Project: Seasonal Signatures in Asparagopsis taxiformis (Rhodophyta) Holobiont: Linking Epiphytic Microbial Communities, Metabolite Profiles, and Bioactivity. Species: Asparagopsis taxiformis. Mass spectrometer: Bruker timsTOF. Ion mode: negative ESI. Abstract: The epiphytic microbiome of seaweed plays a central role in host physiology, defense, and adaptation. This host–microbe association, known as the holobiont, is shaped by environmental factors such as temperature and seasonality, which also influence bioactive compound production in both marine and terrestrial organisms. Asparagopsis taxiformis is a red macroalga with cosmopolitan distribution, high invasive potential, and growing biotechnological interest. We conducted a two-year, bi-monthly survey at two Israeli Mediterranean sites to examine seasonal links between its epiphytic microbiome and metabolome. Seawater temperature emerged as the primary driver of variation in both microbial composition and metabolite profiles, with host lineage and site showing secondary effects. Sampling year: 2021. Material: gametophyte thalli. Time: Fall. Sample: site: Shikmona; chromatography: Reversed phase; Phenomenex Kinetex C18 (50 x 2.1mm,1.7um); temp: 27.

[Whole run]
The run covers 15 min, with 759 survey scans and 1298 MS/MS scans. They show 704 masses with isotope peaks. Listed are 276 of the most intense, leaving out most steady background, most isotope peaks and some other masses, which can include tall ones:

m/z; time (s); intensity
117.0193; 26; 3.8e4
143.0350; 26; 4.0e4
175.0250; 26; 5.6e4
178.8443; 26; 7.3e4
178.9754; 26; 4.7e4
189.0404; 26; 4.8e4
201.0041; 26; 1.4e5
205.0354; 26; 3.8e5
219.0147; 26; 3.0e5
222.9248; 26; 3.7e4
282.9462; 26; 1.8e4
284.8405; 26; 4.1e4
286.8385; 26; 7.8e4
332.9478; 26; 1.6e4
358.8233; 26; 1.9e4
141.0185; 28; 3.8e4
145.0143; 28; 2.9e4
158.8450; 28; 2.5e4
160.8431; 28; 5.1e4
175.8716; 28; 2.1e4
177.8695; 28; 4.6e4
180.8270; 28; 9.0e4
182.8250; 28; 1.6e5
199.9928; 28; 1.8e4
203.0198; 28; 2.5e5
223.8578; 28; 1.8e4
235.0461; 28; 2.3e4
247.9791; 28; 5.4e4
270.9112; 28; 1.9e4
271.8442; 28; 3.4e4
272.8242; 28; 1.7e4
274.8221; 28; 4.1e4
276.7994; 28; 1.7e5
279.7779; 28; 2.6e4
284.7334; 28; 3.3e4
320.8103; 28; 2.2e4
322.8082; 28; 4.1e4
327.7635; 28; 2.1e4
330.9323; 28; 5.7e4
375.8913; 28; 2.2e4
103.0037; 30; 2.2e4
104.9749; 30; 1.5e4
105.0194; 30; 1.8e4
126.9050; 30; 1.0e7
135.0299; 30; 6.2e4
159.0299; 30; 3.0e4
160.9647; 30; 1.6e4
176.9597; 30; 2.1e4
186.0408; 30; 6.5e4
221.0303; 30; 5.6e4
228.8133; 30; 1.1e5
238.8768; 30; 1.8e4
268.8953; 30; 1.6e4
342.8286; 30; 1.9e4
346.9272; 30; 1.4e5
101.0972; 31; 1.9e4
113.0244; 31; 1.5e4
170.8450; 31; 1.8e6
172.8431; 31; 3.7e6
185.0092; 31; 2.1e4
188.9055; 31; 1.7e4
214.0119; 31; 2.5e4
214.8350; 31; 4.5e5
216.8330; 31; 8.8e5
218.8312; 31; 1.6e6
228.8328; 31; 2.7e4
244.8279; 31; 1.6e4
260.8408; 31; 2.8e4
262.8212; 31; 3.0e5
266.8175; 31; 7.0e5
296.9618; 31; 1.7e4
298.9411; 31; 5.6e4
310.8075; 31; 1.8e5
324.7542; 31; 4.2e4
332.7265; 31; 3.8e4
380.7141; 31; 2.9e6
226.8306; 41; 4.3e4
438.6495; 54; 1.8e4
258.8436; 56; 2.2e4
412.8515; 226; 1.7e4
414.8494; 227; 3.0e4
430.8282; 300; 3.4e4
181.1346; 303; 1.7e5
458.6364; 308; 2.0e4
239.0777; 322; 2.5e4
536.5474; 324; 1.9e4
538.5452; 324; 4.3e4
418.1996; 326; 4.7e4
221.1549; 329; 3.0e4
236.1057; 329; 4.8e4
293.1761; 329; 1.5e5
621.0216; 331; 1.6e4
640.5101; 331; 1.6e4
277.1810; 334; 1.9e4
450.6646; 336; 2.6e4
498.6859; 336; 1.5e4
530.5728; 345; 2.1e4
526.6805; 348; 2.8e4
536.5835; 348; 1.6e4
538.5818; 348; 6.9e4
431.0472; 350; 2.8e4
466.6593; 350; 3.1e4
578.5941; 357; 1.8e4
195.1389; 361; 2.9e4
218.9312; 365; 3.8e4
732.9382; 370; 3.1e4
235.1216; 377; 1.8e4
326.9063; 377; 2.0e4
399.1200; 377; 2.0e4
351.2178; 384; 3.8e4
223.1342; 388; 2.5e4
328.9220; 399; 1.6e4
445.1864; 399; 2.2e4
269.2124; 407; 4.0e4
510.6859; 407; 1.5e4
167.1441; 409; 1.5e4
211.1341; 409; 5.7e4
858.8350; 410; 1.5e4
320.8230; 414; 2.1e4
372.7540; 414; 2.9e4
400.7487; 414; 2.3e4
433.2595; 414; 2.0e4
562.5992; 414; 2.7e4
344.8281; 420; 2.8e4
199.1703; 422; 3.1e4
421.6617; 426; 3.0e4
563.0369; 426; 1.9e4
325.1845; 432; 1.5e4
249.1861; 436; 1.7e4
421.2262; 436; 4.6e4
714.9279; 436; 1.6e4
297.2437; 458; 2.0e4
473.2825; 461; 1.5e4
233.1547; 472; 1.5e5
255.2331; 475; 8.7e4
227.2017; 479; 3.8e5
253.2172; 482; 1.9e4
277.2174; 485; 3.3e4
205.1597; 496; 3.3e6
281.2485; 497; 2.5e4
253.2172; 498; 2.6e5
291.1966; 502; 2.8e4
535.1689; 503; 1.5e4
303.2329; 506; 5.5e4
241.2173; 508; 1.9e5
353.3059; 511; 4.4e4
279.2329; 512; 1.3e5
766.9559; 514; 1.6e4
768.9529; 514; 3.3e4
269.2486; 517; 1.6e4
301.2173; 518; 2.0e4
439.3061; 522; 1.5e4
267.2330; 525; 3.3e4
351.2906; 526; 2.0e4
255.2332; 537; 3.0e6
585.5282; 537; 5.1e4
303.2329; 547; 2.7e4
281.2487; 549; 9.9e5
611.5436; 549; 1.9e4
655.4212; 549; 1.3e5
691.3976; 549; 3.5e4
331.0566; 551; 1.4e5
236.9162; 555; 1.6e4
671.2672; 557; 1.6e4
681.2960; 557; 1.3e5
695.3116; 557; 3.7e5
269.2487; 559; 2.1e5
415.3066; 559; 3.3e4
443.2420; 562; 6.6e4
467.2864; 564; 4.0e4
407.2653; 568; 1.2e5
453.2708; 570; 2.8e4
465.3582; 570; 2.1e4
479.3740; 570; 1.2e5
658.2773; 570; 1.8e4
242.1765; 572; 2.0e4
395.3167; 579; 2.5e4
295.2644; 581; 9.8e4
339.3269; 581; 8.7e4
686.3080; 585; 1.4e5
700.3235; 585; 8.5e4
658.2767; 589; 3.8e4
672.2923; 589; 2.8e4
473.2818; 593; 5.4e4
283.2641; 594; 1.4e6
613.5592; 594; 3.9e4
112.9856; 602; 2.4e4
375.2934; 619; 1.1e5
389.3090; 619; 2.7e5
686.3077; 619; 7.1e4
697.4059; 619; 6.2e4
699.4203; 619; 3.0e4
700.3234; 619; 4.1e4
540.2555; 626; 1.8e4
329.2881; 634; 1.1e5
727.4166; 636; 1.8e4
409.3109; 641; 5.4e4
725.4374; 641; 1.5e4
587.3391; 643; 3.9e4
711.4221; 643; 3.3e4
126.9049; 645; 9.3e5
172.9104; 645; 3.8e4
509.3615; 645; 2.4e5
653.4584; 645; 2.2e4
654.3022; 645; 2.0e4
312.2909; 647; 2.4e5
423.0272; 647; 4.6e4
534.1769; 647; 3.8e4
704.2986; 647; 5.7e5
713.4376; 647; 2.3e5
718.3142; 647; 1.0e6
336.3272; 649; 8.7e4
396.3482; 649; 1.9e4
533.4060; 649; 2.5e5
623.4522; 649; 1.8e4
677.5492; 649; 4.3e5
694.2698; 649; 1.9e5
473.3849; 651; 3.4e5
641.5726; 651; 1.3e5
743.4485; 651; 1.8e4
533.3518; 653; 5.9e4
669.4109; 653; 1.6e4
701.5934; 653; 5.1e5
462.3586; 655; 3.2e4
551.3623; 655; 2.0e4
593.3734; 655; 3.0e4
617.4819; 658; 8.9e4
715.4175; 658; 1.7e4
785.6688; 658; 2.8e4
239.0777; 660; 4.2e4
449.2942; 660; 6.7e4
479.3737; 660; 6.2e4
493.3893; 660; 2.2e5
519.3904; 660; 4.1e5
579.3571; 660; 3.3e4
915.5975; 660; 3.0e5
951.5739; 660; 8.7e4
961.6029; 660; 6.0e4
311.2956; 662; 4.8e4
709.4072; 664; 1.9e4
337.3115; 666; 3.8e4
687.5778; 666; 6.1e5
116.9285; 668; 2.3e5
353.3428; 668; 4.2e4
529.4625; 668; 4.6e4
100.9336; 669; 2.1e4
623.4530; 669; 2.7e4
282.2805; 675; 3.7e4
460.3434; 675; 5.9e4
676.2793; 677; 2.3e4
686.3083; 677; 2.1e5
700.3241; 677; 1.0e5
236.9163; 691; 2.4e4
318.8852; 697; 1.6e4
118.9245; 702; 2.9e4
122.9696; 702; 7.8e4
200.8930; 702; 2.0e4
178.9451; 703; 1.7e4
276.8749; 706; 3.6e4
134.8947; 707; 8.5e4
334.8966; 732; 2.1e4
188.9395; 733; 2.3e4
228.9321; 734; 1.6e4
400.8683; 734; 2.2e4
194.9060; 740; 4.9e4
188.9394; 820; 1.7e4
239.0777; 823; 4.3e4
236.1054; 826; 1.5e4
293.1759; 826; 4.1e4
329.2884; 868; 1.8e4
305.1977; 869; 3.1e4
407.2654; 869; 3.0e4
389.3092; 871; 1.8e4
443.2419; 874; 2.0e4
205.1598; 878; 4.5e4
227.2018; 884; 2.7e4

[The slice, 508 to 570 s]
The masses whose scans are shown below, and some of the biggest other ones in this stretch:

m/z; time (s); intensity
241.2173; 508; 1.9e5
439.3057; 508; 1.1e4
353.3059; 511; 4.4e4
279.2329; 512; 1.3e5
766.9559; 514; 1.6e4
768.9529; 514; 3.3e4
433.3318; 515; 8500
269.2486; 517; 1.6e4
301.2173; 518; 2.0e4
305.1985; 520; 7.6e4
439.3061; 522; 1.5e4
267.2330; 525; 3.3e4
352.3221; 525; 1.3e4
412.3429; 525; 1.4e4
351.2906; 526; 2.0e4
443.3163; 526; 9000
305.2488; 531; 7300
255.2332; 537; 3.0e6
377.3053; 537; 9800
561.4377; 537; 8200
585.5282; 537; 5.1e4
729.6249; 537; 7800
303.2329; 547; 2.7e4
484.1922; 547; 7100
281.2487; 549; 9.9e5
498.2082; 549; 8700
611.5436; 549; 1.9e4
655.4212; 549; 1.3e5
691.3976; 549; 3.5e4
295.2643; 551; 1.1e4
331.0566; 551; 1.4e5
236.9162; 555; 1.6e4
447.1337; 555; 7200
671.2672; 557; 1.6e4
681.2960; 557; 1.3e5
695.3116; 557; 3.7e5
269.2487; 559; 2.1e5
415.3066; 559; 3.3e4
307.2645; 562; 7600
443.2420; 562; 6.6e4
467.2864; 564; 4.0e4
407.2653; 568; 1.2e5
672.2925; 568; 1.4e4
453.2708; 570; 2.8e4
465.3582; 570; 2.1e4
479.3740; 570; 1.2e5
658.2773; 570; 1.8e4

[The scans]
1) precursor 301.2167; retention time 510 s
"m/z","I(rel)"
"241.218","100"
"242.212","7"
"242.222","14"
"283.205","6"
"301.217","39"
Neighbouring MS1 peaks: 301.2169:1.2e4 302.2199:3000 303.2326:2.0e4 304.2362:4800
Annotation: Ion C20H29O2-, likely [M-H]- of C20H30O2; structure open.

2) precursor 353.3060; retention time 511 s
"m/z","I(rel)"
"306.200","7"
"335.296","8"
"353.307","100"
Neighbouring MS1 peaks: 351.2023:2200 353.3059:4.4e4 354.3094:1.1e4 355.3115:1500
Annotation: The ion is C22H41O3-. Estimated probability 0.98.
Fragment ions: 335.296 C22H39O2-; 353.307 C22H41O3- precursor

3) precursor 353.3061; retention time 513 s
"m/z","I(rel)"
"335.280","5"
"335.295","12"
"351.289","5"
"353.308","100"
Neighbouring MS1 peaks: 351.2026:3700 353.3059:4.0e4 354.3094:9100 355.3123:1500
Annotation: A weak lead: FA 22:1;O, C22H42O3, [M-H]-. Estimated probability 0.52.
Fragment ions: 335.295 C22H39O2-; 353.308 C22H41O3- precursor

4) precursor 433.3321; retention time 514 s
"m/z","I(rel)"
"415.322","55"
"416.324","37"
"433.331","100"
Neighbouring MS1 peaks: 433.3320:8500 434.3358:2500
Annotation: The ion is C27H45O4-. A better scan would help confirm this. Estimated probability 0.95.
Fragment ions: 415.322 C27H43O3-; 433.331 C27H45O4- precursor

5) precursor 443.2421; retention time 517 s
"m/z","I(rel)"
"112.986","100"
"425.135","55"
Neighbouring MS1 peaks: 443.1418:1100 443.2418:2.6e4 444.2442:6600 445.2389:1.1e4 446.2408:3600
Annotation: The ion is C26H35O6-. A better scan would help confirm this. Some main peaks are unassigned, so the spectrum may be mixed.

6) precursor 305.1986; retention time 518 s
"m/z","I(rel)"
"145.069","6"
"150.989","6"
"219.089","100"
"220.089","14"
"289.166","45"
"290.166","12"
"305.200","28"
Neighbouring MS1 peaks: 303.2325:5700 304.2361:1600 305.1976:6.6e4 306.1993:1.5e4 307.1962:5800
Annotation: Best ion formula, uncertain: C15H29O6-. A better scan would help confirm this.

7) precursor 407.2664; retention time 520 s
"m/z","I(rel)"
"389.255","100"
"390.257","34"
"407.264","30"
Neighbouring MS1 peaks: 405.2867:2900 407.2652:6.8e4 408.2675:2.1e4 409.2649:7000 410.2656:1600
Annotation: Best ion formula, uncertain: C20H39O8-. A better scan would help confirm this. Estimated probability 0.79.
Fragment ions: 389.255 C20H37O7-; 407.264 C20H39O8- precursor

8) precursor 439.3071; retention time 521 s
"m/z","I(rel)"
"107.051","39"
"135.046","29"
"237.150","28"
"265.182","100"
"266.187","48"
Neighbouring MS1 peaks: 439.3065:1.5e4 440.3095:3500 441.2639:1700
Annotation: Best ion formula, uncertain: C25H43O6-. A better scan would help confirm this.

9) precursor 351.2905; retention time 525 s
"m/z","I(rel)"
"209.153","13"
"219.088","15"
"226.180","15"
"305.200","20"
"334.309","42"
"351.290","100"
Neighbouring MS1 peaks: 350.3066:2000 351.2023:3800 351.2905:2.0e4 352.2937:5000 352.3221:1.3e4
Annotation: Best ion formula, uncertain: C22H39O3-. A better scan would help confirm this.

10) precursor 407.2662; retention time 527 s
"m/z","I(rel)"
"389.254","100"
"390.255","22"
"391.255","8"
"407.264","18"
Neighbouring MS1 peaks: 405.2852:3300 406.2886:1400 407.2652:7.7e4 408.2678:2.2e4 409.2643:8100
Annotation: Best ion formula, uncertain: C20H39O8-. A better scan would help confirm this. Estimated probability 0.82.
Fragment ions: 389.254 C20H37O7-; 407.264 C20H39O8- precursor

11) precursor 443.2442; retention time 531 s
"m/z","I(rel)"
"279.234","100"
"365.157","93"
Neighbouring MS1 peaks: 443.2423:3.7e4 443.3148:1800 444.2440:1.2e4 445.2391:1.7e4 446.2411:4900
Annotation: Appears at about the same time as scan 7, and together they fit one molecule, C20H40O8, as [M-H]- there and [M+Cl]- here. Going by this scan only: The ion is C26H35O6-. A better scan would help confirm this. Estimated probability 0.93.
Fragment ions: 279.234 C18H31O2-
Candidates for C26H36O6 [M-H]-, with the chance of each: Bufotalin, CC(=O)OC1CC2(O)C3CCC4CC(O)CCC4(C)C3CCC2(C)C1c1ccc(=O)oc1: 28%; something else: 72%

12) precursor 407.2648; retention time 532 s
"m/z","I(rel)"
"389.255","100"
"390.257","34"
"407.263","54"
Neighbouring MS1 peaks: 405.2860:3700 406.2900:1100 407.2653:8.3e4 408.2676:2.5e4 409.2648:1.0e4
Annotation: Best ion formula, uncertain: C20H39O8-. A better scan would help confirm this. Estimated probability 0.79.
Fragment ions: 389.255 C20H37O7-; 407.263 C20H39O8- precursor

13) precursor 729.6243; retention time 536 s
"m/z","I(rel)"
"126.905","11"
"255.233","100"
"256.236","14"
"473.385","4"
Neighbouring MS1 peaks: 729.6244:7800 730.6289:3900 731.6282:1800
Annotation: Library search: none. Candidate ion formulas, none certain: C43H85O8- 0.60. Under C43H85O8-: assigned ions: 473.385 C27H53O6-, 255.233 C16H31O2-.

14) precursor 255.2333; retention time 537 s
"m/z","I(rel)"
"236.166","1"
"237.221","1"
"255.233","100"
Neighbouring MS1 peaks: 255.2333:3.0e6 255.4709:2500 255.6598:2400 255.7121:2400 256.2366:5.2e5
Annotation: The ion is C16H31O2-. A better scan would help confirm this.

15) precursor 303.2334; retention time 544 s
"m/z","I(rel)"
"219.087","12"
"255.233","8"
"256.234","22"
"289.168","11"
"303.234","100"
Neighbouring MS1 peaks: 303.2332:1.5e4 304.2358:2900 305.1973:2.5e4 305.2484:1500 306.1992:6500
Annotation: Best ion formula, uncertain: C20H31O2-. A better scan would help confirm this.

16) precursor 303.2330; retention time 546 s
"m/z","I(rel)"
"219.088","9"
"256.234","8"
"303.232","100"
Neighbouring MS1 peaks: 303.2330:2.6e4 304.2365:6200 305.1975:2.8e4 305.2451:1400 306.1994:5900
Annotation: Best ion formula, uncertain: C20H31O2-.

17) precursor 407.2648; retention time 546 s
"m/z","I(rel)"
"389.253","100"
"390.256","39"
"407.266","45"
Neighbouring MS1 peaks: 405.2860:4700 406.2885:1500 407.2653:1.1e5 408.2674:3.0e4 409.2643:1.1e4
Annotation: The ion is C20H39O8-. A better scan would help confirm this. Estimated probability 0.91.
Fragment ions: 389.253 C20H37O7-; 407.266 C20H39O8- precursor

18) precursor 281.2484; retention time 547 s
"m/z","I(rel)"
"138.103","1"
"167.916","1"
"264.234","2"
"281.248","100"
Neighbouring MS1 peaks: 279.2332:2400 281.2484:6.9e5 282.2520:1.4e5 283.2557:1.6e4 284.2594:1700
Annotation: The ion is C18H33O2-.

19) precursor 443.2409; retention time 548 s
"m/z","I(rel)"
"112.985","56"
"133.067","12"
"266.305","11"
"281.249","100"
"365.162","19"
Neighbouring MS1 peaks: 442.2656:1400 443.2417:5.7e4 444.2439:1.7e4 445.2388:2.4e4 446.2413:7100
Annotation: This mass peaks at the same time as that of scan 7, and together they fit one molecule, C20H40O8, as [M-H]- there and [M+Cl]- here. Going by this scan only: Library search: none. Candidate ion formulas, none certain: C22H39N2O3S2- 0.12.

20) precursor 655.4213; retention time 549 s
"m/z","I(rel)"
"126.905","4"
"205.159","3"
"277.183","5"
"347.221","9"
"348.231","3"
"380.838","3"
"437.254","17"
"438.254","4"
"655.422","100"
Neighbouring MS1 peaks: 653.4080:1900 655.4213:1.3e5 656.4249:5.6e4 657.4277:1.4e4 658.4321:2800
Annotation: [M-H]- of C39H60O8; a weak lead is CC(C)(C)c1cc(CCC(=O)OCC(CO)(CO)COC(=O)CCc2cc(C(C)(C)C)c(O)c(C(C)(C)C)c2)cc(C(C)(C)C)c1O or something close to it.

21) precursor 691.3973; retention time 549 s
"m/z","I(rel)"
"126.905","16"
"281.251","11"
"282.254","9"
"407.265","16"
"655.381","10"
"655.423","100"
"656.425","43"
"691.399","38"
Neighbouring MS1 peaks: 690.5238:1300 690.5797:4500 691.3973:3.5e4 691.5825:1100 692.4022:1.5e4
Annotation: Elutes with scan 20, and together they fit one molecule, C39H60O8, as [M-H]- there and [M+Cl]- here. The ion is then C39H60ClO8-.
Fragment ions: 407.265 C20H39O8-; 655.423 C39H59O8-; 691.399 C39H60ClO8- precursor

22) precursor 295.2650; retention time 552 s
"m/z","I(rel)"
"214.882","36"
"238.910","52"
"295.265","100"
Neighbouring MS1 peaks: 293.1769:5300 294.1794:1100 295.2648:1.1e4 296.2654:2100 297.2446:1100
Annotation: Best ion formula, uncertain: C19H35O2-. A better scan would help confirm this.

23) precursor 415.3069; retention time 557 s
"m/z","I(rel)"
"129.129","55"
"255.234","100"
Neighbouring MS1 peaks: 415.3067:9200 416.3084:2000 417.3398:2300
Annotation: The ion is C23H43O6-. A better scan would help confirm this. Estimated probability 0.92.
Fragment ions: 129.129 C8H17O-; 255.234 C16H31O2-

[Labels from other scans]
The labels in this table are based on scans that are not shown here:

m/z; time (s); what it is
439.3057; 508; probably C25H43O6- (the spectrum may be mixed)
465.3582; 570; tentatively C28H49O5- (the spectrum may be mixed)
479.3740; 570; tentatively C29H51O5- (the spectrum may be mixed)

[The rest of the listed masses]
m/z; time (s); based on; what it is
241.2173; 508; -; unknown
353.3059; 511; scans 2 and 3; tentatively FA 22:1;O, C22H42O3 [M-H]-
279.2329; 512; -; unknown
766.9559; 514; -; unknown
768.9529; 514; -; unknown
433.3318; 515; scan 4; probably C27H45O4-
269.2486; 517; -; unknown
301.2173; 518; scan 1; probably C20H30O2 [M-H]-
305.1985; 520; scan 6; tentatively C15H29O6-
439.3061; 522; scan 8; tentatively C25H43O6-
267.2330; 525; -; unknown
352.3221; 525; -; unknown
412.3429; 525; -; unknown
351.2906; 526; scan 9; tentatively C22H39O3-
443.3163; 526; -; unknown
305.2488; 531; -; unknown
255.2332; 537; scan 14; probably C16H31O2-
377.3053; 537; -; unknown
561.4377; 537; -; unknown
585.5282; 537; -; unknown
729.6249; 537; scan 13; unknown
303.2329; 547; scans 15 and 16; tentatively C20H31O2-
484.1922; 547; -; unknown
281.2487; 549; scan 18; probably C18H33O2-
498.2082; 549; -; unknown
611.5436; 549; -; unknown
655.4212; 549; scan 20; tentatively CC(C)(C)c1cc(CCC(=O)OCC(CO)(CO)COC(=O)CCc2cc(C(C)(C)C)c(O)c(C(C)(C)C)c2)cc(C(C)(C)C)c1O or an isomer, C39H60O8 [M-H]-, usually a lab contaminant
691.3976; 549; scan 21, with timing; probably [M+Cl]- of the molecule that gives 655.4212 (C39H60O8), usually a lab contaminant
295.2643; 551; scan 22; tentatively C19H35O2-
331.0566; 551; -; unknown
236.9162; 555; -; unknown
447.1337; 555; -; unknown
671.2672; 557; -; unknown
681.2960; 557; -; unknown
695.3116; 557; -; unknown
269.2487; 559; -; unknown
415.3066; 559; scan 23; probably C23H43O6-
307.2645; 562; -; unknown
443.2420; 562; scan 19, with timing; probably [M+Cl]- of the molecule that gives 407.2653 (tentatively C20H40O8)
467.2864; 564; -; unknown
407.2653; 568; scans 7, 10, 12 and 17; tentatively C20H39O8-, which with 453.2708 and 443.2420 fits [M-H]- of C20H40O8
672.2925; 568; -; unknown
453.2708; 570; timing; probably [M+HCOO]- of the molecule that gives 407.2653 (tentatively C20H40O8)
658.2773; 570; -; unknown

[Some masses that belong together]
- At 549 s, 2 masses probably come from one molecule, tentatively CC(C)(C)c1cc(CCC(=O)OCC(CO)(CO)COC(=O)CCc2cc(C(C)(C)C)c(O)c(C(C)(C)C)c2)cc(C(C)(C)C)c1O or an isomer (C39H60O8), usually a lab contaminant: 655.4212 [M-H]- and 691.3976 [M+Cl]-.
- At 568 s, 3 masses probably come from one molecule, C20H40O8: 407.2653 [M-H]-, 453.2708 [M+HCOO]- and 443.2420 [M+Cl]-.